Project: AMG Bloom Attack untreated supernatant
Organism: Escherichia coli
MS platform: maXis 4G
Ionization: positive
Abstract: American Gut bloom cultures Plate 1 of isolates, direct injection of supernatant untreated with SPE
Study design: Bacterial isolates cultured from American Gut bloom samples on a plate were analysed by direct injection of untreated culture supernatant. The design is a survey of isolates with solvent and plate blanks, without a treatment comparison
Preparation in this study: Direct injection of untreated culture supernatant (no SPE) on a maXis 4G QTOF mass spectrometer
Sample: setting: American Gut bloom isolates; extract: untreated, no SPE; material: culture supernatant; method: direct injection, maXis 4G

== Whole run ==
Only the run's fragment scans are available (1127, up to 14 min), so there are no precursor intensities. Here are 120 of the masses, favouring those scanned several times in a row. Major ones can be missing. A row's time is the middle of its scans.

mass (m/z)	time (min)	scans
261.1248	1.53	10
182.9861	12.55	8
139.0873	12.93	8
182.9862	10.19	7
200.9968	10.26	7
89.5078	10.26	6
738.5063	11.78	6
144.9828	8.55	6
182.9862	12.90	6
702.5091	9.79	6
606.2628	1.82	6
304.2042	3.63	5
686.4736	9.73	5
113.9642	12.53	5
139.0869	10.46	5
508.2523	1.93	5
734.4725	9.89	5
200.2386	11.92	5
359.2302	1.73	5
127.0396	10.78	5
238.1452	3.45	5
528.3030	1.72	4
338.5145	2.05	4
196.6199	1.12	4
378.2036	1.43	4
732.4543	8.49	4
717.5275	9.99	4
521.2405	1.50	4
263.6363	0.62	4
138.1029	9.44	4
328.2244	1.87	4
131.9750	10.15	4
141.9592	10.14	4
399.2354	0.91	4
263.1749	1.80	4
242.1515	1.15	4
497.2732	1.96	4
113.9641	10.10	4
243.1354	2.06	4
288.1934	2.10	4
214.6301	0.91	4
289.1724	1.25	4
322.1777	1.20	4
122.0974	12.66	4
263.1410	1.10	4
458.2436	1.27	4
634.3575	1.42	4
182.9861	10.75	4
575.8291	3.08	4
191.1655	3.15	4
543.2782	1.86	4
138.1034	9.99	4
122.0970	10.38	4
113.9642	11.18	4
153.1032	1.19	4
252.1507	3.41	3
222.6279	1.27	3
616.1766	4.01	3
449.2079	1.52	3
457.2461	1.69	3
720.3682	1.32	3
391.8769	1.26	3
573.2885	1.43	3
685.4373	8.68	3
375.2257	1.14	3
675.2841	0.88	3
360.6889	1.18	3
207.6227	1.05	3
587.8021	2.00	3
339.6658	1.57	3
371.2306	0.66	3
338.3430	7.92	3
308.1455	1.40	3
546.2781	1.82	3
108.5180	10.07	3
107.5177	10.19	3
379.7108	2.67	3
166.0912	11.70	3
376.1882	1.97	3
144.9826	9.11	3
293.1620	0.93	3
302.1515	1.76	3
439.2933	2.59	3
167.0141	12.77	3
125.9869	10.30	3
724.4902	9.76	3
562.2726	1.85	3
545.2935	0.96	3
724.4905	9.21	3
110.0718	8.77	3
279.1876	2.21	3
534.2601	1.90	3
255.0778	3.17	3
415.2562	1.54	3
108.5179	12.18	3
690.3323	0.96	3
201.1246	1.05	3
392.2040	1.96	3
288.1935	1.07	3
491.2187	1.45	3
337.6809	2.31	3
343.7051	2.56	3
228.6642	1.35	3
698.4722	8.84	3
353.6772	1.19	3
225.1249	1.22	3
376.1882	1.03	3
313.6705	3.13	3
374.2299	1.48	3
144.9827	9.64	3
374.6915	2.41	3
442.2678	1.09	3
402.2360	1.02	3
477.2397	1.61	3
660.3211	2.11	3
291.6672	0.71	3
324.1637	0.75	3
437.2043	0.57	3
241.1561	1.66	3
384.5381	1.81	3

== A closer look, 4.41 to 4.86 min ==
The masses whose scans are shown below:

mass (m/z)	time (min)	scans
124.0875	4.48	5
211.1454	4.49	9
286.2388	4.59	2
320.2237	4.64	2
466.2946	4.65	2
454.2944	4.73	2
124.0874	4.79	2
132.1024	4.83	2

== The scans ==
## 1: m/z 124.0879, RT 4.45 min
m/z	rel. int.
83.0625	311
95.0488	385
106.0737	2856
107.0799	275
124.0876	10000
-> Tentative composition C6H10N3+. A better scan would help confirm this.

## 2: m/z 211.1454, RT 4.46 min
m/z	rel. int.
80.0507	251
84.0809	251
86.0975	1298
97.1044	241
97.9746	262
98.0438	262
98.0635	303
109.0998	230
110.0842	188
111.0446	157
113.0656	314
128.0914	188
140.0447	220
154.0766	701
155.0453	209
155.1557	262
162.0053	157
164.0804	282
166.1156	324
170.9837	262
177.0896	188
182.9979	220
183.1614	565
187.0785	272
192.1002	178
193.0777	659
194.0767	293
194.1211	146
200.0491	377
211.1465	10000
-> Small ions: 111.0446 C6H7O2+, 86.0975 C5H12N+, 84.0809 C5H10N+. Formula: undetermined. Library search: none.

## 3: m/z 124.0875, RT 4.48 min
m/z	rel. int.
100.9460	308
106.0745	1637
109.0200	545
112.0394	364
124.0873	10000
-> Tentative composition C6H10N3+.

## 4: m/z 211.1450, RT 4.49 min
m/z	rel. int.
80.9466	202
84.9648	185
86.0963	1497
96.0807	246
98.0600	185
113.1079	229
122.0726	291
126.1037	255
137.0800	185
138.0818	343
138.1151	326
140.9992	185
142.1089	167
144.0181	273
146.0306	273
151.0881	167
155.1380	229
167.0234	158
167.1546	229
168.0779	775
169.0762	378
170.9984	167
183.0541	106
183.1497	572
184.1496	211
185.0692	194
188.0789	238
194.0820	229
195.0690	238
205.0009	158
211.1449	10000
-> Likely formula C11H18N2O2 ([M+H]+, ion C11H19N2O2+).

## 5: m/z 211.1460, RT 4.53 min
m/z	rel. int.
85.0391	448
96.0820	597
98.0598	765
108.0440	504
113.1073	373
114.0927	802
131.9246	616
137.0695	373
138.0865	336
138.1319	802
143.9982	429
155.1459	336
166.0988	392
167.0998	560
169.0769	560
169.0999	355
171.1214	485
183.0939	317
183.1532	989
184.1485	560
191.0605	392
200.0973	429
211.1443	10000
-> Ion formula C11H19N2O2+; adduct and structure open. A better scan would help confirm this.

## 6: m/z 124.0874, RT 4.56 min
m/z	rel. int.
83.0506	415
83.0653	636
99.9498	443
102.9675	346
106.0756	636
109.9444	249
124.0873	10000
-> Likely formula C6H9N3 ([M+H]+, ion C6H10N3+).

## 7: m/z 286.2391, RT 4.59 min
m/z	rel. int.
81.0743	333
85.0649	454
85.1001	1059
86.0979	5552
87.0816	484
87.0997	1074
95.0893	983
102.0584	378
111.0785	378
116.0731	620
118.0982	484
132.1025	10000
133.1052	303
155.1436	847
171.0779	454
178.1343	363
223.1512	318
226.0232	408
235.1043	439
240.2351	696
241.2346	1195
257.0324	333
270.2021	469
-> Likely formula C16H31NO3 ([M+H]+, ion C16H32NO3+). Likely class: Carboxylic acids and derivatives. A better scan would help confirm this.
Ranked candidates for C16H31NO3 [M+H]+:
Leu-C10:0, CCCCCCCCCC(=O)NC(CC(C)C)C(=O)O 0.28
2-(decanoylamino)hexanoic acid, CCCCCCCCCC(=O)NC(CCCC)C(=O)O 0.08
2-(decanoylamino)-3-methylpentanoic acid, CCCCCCCCCC(=O)NC(C(=O)O)C(C)CC (in silico) 0.05
something else 0.59
Peak formulas, by exact mass:
85.0649 C5H9O+
132.1025 C6H14NO2+
155.1436 C10H19O+

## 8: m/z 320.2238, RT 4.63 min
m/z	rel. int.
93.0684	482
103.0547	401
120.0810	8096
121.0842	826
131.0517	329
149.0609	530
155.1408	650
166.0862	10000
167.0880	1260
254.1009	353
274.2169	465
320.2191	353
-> C19H29NO3, seen as [M+H]+. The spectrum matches Phe-C10:0, CCCCCCCCCC(=O)NC(Cc1ccccc1)C(=O)O (MSI level 2).
Peak formulas, by exact mass:
103.0547 C8H7+
120.0810 C8H10N+ phenylalanine immonium
166.0862 C9H12NO2+
274.2169 C18H28NO+ loss of CH2O2
320.2191 C19H30NO3+ (precursor)

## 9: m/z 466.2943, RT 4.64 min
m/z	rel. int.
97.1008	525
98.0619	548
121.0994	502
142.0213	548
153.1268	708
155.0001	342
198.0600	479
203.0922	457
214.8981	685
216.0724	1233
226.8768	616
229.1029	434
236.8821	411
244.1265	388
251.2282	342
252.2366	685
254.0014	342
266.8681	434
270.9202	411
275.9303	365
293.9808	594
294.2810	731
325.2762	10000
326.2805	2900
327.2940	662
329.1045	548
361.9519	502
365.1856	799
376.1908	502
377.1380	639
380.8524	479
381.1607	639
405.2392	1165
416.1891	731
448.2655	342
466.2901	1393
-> [M+H]+ of LPE 17:1, C22H44NO7P (rule-based lipid annotation). The chain is known only by its carbons and double bonds.
Peak formulas, by exact mass:
97.1008 C7H13+
153.1268 C10H17O+
294.2810 C19H36NO+
405.2392 C20H38O6P+ loss of C2H7NO
466.2901 C22H45NO7P+ (precursor)

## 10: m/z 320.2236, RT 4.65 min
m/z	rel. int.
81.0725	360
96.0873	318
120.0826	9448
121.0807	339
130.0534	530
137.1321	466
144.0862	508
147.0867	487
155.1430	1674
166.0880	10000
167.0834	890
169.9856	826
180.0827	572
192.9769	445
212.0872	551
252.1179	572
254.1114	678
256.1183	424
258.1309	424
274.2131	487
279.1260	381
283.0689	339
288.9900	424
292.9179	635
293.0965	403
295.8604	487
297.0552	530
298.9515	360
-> Ion formula C19H30NO3+; adduct and structure open. A better scan would help confirm this. Much of the strong signal is not assigned to this ion.

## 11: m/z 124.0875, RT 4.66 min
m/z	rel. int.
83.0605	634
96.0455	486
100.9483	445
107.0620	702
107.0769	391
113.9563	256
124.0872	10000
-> Ion formula C6H10N3+; adduct and structure open. A better scan would help confirm this.

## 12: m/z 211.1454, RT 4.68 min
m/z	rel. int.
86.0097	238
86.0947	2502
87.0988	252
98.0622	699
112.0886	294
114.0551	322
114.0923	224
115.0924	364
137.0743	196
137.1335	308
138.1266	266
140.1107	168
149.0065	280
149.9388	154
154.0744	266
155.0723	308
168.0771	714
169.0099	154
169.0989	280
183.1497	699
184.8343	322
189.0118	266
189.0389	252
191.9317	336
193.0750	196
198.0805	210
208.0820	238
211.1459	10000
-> Precursor loses CO to 183.1497, C3H6 to 169.0989. Small ions: 137.1335 C10H17+, 114.0923 C6H12NO+, 114.0551 C5H8NO2+. Formula: undetermined. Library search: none.

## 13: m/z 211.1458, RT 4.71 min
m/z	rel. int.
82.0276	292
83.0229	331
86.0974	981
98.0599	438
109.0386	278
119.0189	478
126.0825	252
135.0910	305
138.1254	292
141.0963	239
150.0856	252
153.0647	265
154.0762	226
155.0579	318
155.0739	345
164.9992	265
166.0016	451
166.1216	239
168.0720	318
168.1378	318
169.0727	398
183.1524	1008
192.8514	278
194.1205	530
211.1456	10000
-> Ion formula C11H19N2O2+; adduct and structure open. A better scan would help confirm this.

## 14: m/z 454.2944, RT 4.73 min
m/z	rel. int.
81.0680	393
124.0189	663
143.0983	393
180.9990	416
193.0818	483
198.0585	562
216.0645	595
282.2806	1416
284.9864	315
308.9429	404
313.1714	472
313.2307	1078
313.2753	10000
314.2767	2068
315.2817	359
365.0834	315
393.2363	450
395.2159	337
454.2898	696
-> LPE 16:0, C21H44NO7P, [M+H]+; lysophosphatidylethanolamine by its class-specific fragments.
Peak formulas, by exact mass:
282.2806 C18H36NO+
313.2753 C19H37O3+
454.2898 C21H45NO7P+ (precursor)

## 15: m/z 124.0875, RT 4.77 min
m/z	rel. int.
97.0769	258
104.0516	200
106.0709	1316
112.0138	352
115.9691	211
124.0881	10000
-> Tentative composition C6H10N3+. A better scan would help confirm this.

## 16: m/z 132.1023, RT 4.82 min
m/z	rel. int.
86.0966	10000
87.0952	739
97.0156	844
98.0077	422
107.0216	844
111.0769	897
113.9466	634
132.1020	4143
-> Tentatively Leucine, CC(C)CC(N)C(=O)O or a related isomer (C6H13NO2, [M+H]+). Likely class: Carboxylic acids and derivatives.
Peak formulas, by exact mass:
86.0966 C5H12N+ loss of CH2O2
132.1020 C6H14NO2+ (precursor)

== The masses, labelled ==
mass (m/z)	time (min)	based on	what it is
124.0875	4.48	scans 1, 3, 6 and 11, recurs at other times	probably C6H9N3 [M+H]+ (perhaps background, or a peak's tail)
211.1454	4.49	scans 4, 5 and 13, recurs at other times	probably C11H18N2O2 [M+H]+ (perhaps background, or a peak's tail)
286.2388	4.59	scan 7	probably C16H31NO3 [M+H]+
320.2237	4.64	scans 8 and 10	putatively Phe-C10:0, C19H29NO3 [M+H]+
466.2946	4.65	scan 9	LPE 17:1, C22H44NO7P [M+H]+
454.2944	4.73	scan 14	LPE 16:0, C21H44NO7P [M+H]+
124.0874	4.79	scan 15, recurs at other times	tentatively C6H10N3+ (perhaps background, or a peak's tail)
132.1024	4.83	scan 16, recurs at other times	tentatively Leucine or an isomer, C6H13NO2 [M+H]+ (perhaps background, or a peak's tail)